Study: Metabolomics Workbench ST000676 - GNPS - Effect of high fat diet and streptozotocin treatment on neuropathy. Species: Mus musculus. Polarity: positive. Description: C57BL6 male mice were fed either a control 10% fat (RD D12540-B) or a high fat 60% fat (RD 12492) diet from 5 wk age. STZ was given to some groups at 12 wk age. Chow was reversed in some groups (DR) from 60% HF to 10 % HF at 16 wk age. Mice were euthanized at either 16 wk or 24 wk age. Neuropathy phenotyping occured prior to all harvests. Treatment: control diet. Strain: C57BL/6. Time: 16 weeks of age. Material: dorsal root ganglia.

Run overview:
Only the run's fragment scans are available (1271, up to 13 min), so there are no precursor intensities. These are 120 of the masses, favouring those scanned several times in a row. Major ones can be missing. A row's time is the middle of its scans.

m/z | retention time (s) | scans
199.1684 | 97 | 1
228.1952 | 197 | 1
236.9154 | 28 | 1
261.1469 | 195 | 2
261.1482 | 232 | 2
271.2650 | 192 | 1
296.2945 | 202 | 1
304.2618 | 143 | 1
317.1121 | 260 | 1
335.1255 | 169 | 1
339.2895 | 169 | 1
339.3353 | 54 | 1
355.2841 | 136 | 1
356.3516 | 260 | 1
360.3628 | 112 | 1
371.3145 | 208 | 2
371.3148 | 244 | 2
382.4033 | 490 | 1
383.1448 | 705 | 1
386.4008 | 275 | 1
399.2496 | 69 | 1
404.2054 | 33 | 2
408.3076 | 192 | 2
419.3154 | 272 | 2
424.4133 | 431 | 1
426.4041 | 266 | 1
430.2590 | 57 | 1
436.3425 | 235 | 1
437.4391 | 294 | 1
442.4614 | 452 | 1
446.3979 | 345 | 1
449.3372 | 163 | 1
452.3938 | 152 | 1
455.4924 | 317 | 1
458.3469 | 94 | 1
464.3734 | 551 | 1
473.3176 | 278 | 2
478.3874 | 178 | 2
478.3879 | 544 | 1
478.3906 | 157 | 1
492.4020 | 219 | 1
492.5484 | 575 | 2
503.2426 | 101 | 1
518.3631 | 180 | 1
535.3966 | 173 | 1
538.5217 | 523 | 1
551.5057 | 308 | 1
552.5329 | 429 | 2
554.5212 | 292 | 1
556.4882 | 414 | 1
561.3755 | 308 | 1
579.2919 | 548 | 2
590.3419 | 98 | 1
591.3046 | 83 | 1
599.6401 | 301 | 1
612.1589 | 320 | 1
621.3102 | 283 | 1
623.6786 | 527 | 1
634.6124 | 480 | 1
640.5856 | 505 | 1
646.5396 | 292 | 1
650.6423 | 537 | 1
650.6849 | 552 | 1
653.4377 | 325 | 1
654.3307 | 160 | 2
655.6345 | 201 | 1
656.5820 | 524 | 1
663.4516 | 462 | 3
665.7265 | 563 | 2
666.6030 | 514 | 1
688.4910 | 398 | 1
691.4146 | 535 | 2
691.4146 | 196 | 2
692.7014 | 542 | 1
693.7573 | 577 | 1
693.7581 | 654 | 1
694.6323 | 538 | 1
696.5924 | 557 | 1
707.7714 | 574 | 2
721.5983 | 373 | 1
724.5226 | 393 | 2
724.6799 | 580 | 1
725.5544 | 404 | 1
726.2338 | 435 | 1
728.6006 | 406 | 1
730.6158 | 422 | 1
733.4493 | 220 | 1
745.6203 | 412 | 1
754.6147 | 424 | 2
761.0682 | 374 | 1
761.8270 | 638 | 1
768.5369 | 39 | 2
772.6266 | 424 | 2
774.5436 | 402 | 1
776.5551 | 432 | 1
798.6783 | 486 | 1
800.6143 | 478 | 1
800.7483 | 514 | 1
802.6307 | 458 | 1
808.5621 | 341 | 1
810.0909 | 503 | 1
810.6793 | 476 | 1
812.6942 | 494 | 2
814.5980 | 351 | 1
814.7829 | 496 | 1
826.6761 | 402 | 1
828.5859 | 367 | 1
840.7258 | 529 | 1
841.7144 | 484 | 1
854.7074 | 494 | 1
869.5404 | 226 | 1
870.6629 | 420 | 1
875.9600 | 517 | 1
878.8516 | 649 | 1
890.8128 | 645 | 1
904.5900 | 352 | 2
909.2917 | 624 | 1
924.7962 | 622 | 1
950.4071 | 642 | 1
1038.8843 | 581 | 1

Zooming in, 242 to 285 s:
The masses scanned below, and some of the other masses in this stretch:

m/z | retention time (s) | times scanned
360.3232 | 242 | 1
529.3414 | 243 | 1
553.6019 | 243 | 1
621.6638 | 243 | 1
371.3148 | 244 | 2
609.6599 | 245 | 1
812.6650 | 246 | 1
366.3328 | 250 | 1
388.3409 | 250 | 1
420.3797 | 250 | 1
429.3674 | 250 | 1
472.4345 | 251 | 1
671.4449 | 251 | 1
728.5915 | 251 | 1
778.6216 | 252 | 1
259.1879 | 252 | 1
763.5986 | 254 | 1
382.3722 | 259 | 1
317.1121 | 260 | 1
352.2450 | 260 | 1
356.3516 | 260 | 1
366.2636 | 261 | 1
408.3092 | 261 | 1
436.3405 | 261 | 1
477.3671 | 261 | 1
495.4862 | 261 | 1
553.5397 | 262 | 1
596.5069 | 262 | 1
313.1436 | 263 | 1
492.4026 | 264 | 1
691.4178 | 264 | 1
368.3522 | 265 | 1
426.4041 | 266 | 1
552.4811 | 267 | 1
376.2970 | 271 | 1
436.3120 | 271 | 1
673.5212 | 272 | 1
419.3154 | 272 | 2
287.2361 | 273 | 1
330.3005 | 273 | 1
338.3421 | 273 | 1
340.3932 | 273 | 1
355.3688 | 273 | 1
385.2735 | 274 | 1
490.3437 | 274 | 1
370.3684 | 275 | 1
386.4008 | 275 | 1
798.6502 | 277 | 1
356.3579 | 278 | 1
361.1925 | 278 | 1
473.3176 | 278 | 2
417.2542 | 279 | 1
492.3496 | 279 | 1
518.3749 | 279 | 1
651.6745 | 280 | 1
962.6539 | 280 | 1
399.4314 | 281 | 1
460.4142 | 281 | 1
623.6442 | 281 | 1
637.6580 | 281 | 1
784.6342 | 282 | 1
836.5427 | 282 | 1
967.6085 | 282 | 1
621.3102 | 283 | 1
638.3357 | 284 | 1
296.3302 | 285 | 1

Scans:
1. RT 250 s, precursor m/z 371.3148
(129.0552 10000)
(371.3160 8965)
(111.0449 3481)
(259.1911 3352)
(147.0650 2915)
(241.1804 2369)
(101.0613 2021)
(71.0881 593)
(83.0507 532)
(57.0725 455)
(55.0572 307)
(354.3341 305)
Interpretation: Putatively Di(2-ethylhexyl) adipate (C22H42O4, [M+H]+): CCCCC(CC)COC(=O)CCCCC(=O)OCC(CC)CCCC. Compound class: Fatty Acyls.
Peaks:
- 111.0449: C6H7O2+
- 129.0552: C6H9O3+
- 147.0650: C6H11O4+
- 241.1804: C14H25O3+ from *C(=O)CCCCC(=O)OCC(CC)CCCC
- 259.1911: C14H27O4+ from *OC(=O)CCCCC(=O)OCC(CC)CCCC
- 371.3160: C22H43O4+ (precursor)

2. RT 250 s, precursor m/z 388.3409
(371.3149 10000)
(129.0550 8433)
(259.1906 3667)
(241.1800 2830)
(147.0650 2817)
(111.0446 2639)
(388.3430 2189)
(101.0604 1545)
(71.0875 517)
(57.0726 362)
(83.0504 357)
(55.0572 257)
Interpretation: Composition C22H46NO4+; not identified further. Class: Fatty Acyls.
Peaks:
- 101.0604: C5H9O2+
- 111.0446: C6H7O2+
- 129.0550: C6H9O3+
- 147.0650: C6H11O4+
- 259.1906: C14H27O4+
- 371.3149: C22H43O4+ loss of NH3
- 388.3430: C22H46NO4+ (precursor)

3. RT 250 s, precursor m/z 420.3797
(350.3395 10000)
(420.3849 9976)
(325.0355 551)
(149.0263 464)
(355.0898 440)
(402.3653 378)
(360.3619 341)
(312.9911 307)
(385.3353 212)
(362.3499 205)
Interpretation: Composition C27H50NO2+; not identified further.
Peaks:
- 350.3395: C23H44NO+ loss of C4H6O
- 420.3849: C27H50NO2+ (precursor)

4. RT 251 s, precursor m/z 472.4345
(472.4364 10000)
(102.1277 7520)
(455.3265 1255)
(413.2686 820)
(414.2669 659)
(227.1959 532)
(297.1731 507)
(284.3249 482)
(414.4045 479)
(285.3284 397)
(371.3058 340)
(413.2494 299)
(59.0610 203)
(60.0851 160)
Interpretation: Low-mass fragments fit 102.1277 C6H16N+. Tentative formulas, best first: C28H58NO4+ 0.13. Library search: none.

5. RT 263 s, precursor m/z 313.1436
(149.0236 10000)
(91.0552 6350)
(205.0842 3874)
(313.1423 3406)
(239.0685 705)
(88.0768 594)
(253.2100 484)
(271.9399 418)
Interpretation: Likely Benzyl butyl phthalate, CCCCOC(=O)c1ccccc1C(=O)OCc1ccccc1 or a close isomer (C19H20O4, [M+H]+). Class: Benzene and substituted derivatives.
Chance of each structure for C19H20O4 [M+H]+:
- Benzyl butyl phthalate, CCCCOC(=O)c1ccccc1C(=O)OCc1ccccc1, p=0.45
- other, p=0.55
Peaks:
- 91.0552: C7H7+
- 149.0236: C8H5O3+
- 239.0685: C15H11O3+ loss of C4H10O
- 313.1423: C19H21O4+ (precursor)

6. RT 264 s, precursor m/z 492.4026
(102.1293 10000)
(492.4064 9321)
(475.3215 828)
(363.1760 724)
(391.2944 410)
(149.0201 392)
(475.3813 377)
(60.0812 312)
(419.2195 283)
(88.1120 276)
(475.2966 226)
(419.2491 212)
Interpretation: Ion formula probably C30H54NO4+. This scan alone may not settle the call.

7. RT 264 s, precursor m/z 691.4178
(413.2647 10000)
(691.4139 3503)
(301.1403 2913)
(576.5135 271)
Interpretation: Ion formula probably C40H60NaO8+. This scan alone may not settle the call.
Peaks:
- 301.1403: C16H22NaO4+
- 413.2647: C24H38NaO4+
- 691.4139: C40H60NaO8+ (precursor)

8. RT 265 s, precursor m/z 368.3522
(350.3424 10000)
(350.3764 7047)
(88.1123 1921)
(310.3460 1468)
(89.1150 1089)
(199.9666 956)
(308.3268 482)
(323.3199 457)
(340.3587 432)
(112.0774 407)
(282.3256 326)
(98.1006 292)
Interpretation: Ion C23H46NO2+, likely [M+H]+ of C23H45NO2; structure open.
Chance of each structure for C23H45NO2 [M+H]+:
- CCCCCCC(O)CCCCCCCCCCC(=O)N1CCCCC1 (in silico), p=0.06
- CCCCCCCCCCCCCCCC(O)CC(=O)N1CCCCC1 (in silico), p=0.03
- other, p=0.91
Peaks:
- 88.1123: C5H14N+
- 310.3460: C21H44N+ loss of C2H2O2
- 340.3587: C22H46NO+ loss of CO
- 350.3424: C23H44NO+ loss of H2O

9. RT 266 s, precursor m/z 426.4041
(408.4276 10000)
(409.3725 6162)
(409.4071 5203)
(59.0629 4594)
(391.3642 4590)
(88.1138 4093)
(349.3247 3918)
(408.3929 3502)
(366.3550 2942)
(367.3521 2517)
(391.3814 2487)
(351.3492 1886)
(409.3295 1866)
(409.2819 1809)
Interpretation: Losses from the precursor: H2O to 408.3929. No confident formula. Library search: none.

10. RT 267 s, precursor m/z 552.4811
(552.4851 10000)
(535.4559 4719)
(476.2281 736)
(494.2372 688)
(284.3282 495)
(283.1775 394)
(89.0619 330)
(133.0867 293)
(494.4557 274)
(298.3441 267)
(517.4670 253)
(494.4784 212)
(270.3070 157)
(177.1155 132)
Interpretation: Losses from the precursor: NH3 to 535.4559. Low-mass fragments fit 133.0867 C6H13O3+. No confident formula. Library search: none.

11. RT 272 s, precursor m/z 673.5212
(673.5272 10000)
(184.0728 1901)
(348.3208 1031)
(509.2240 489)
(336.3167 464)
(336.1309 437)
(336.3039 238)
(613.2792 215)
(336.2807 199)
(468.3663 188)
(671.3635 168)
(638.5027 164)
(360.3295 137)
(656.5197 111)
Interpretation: Ion formula probably C37H74N2O6P+. This ion alone may not settle the call.

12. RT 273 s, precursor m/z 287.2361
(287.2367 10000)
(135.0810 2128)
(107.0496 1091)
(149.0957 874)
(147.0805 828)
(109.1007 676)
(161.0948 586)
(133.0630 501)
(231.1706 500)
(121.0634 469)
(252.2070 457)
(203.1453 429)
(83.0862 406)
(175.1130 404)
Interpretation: Tentative formulas, best first: C20H31O+ 0.74. Assuming C20H31O+: assigned ions: 161.0948 C11H13O+, 149.0957 C10H13O+, 147.0805 C10H11O+, 135.0810 C9H11O+, 109.1007 C8H13+, 107.0496 C7H7O+, 83.0862 C6H11+. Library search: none.

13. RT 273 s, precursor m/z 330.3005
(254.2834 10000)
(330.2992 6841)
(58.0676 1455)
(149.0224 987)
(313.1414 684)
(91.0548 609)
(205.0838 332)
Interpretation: Ion formula probably C19H40NO3+.
Peaks:
- 91.0548: C7H7+
- 254.2834: C17H36N+ loss of C2H4O3
- 330.2992: C19H40NO3+ (precursor)

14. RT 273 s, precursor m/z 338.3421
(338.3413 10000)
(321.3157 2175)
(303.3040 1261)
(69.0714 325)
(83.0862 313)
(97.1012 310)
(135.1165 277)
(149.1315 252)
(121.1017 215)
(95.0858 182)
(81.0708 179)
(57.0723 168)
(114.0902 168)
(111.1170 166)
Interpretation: Composition C22H44NO+; not identified further. Class: Fatty Acyls.
Peaks:
- 81.0708: C6H9+
- 83.0862: C6H11+
- 95.0858: C7H11+
- 97.1012: C7H13+
- 111.1170: C8H15+
- 114.0902: C6H12NO+
- 121.1017: C9H13+
- 135.1165: C10H15+
- 149.1315: C11H17+
- 303.3040: C22H39+ loss of H2O + NH3
- 321.3157: C22H41O+ loss of NH3
- 338.3413: C22H44NO+ (precursor)

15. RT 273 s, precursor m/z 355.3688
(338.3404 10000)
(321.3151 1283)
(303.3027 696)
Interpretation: Ion formula probably C22H47N2O+.
Peaks:
- 338.3404: C22H44NO+ loss of NH3

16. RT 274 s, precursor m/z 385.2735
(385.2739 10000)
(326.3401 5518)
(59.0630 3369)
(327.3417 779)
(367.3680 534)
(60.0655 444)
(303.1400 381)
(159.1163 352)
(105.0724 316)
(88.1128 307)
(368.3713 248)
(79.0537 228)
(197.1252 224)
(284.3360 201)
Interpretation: Low-mass fragments fit 159.1163 C12H15+, 88.1128 C5H14N+. No confident formula. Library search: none.

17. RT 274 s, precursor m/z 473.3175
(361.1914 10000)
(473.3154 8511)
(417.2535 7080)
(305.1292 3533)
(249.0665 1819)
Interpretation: Ion formula probably C29H46O3P+. Class: Benzene and substituted derivatives.
Peaks:
- 249.0665: C13H14O3P+
- 305.1292: C17H22O3P+
- 361.1914: C21H30O3P+
- 417.2535: C25H38O3P+ loss of C4H8
- 473.3154: C29H46O3P+ (precursor)

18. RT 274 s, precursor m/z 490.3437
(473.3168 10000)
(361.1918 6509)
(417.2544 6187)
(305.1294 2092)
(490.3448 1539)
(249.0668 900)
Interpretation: Ion formula probably C29H49NO3P+. Class: Benzene and substituted derivatives.
Peaks:
- 249.0668: C13H14O3P+
- 305.1294: C17H22O3P+
- 361.1918: C21H30O3P+
- 417.2544: C25H38O3P+ loss of C4H11N
- 473.3168: C29H46O3P+ loss of NH3
- 490.3448: C29H49NO3P+ (precursor)

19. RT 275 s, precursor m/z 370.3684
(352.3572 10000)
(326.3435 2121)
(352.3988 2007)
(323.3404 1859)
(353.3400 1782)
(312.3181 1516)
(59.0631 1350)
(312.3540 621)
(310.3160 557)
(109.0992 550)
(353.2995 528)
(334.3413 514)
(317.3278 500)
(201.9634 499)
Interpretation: Ion formula probably C23H48NO2+.
Peaks:
- 326.3435: C21H44NO+ loss of C2H4O
- 352.3572: C23H46NO+ loss of H2O
- 353.3400: C23H45O2+ loss of NH3

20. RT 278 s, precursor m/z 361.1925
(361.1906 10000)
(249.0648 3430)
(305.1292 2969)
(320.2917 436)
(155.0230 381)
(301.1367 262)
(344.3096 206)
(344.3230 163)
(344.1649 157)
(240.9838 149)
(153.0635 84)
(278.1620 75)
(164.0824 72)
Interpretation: Losses from the precursor: C4H8 to 305.1292. Tentative formulas, best first: C23H25N2O2+ 0.25. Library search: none.

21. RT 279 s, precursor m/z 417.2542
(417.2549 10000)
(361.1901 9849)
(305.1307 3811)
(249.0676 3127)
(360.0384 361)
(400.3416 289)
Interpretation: Ion C25H38O3P+, likely [M+H]+ of C25H37O3P; structure open. Class: Benzene and substituted derivatives.
Chance of each structure for C25H37O3P [M+H]+:
- CC(C)(C)c1ccc(OP(C)(=O)Oc2ccc(C(C)(C)C)cc2C(C)(C)C)cc1 (in silico), p=0.08
- Cc1ccc(OP(O)Oc2ccc(C(C)(C)C)cc2C(C)(C)C)c(C(C)(C)C)c1, p=0.05
- Cc1cc(C(C)(C)C)ccc1OP(O)Oc1ccc(C(C)(C)C)cc1C(C)(C)C, p=0.04
- other, p=0.83
Peaks:
- 249.0676: C13H14O3P+
- 305.1307: C17H22O3P+
- 361.1901: C21H30O3P+ loss of C4H8
- 417.2549: C25H38O3P+ (precursor)

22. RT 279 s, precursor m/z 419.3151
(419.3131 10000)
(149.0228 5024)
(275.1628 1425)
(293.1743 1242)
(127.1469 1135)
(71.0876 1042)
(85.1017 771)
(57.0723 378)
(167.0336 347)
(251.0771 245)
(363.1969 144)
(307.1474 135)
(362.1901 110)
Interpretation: Likely Diisononyl phthalate, CC(C)CCCCCCOC(=O)c1ccccc1C(=O)OCCCCCCC(C)C or a close isomer (C26H42O4, [M+H]+). Class: Benzene and substituted derivatives.
Peaks:
- 85.1017: C6H13+
- 127.1469: C9H19+
- 149.0228: C8H5O3+
- 167.0336: C8H7O4+
- 275.1628: C17H23O3+
- 293.1743: C17H25O4+
- 419.3131: C26H43O4+ (precursor)

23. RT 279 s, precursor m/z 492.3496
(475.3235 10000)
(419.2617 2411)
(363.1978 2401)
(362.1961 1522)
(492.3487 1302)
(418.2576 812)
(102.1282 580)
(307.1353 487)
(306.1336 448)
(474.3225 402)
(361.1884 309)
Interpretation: Losses from the precursor: NH3 to 475.3235. Tentative formulas, best first: C29H50NO3S+ 0.59. Assuming C29H50NO3S+: fragments: 475.3235 C29H47O3S+, 419.2617 C25H39O3S+, 363.1978 C21H31O3S+, 307.1353 C17H23O3S+, 102.1282 C6H16N+. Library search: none.

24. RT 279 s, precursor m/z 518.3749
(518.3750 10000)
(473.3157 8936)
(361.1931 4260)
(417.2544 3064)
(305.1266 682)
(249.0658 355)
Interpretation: Losses from the precursor: C2H7N to 473.3157. Tentative formulas, best first: C31H53NO3P+ 0.46. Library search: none.

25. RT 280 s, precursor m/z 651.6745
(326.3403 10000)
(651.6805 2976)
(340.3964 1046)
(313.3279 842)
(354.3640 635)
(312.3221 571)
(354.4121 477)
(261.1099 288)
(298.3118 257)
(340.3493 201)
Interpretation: Possibly a dimer of the ion at 326.3403. Tentative formulas, best first: C42H87N2O2+ 0.39. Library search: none.

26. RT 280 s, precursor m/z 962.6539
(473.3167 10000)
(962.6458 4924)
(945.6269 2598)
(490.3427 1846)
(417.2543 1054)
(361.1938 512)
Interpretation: Ion formula probably C58H94NO6P2+. Class: Benzene and substituted derivatives. This ion alone may not settle the call.
Peaks:
- 945.6269: C58H91O6P2+ loss of NH3
- 962.6458: C58H94NO6P2+ (precursor)

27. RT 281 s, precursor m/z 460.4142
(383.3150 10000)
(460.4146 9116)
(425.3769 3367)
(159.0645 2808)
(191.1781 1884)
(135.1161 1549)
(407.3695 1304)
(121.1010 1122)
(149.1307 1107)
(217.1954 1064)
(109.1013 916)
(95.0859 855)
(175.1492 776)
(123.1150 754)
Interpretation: Ion C30H54NO2+, likely [M+NH4]+ of C30H50O2; structure open.

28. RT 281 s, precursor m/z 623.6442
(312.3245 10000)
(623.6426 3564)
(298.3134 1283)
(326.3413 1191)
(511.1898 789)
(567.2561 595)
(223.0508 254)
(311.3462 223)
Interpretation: Ion formula probably C40H83N2O2+.
Peaks:
- 312.3245: C20H42NO+
- 326.3413: C21H44NO+
- 623.6426: C40H83N2O2+ (precursor)

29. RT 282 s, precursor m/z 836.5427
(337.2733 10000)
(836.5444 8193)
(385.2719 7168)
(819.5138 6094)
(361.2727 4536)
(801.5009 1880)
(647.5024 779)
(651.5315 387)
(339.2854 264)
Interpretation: Ion C46H79NO10P+, likely [M+NH4]+ of C46H75O10P; structure open. Class: Glycerophospholipids.
Peaks:
- 337.2733: C21H37O3+
- 361.2727: C23H37O3+
- 801.5009: C46H74O9P+ loss of H2O + NH3
- 819.5138: C46H76O10P+ loss of NH3
- 836.5444: C46H79NO10P+ (precursor)

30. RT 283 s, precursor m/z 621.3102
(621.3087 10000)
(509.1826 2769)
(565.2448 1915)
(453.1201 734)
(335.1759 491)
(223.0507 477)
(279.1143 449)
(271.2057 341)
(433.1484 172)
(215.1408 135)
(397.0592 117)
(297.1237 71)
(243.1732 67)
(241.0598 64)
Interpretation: Ion C33H51O7P2+, likely [M+H]+ of C33H50O7P2; structure open. Class: Benzene and substituted derivatives.
Peaks:
- 271.2057: C19H27O+
- 279.1143: C15H20O3P+
- 397.0592: C17H19O7P2+
- 453.1201: C21H27O7P2+
- 509.1826: C25H35O7P2+
- 565.2448: C29H43O7P2+ loss of C4H8
- 621.3087: C33H51O7P2+ (precursor)

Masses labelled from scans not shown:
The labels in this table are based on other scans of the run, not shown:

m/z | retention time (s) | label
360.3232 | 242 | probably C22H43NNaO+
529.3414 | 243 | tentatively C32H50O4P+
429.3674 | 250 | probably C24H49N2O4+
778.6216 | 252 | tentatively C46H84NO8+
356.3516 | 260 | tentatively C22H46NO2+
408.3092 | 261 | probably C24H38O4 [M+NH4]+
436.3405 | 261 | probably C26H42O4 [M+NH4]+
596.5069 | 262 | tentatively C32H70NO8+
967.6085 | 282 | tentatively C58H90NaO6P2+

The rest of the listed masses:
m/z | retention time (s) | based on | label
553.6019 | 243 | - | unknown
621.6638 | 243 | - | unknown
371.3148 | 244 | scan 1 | putatively Di(2-ethylhexyl) adipate, C22H42O4 [M+H]+, usually a lab contaminant
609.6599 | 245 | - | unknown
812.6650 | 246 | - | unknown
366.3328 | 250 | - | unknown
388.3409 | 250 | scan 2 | C22H46NO4+
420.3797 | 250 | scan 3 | C27H50NO2+
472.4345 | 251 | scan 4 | unknown
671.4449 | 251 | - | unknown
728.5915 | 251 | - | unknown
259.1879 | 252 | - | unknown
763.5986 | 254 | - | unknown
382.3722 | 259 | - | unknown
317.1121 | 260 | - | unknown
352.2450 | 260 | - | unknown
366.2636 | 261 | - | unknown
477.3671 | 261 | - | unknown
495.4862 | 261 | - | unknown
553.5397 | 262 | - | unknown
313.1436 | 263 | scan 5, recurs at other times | likely Benzyl butyl phthalate or an isomer, C19H20O4 [M+H]+, usually a lab contaminant (perhaps background, or a peak's tail)
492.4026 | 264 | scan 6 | tentatively C30H54NO4+
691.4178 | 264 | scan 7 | tentatively C40H60NaO8+
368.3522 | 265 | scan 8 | probably C23H45NO2 [M+H]+
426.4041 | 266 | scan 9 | unknown
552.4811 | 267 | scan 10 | unknown
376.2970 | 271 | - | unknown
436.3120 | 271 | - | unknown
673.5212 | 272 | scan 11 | tentatively C37H74N2O6P+
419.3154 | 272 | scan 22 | likely Diisononyl phthalate or an isomer, C26H42O4 [M+H]+, usually a lab contaminant
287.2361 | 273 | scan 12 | unknown
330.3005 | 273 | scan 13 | tentatively C19H40NO3+
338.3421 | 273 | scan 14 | C22H44NO+
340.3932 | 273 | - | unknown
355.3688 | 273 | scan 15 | tentatively C22H47N2O+
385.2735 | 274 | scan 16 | unknown
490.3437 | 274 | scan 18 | tentatively C29H49NO3P+
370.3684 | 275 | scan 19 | tentatively C23H48NO2+
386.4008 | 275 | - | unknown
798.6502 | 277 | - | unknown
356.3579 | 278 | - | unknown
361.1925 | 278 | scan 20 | unknown
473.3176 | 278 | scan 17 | tentatively C29H46O3P+
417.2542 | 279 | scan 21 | probably C25H37O3P [M+H]+
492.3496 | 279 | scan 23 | unknown
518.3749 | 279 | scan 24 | unknown
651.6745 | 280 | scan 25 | unknown
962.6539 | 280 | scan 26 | tentatively C58H94NO6P2+
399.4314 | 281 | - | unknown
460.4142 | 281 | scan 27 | probably C30H50O2 [M+NH4]+
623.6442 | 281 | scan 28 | tentatively C40H83N2O2+
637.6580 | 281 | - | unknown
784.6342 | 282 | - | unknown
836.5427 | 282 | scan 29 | probably C46H75O10P [M+NH4]+
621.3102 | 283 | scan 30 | probably C33H50O7P2 [M+H]+
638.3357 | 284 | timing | probably [M+NH4]+ of the molecule that gives 621.3102 (C33H50O7P2)
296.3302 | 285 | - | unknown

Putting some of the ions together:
- At 283 s, 2 masses probably come from one molecule, C33H50O7P2: 621.3102 [M+H]+ and 638.3357 [M+NH4]+.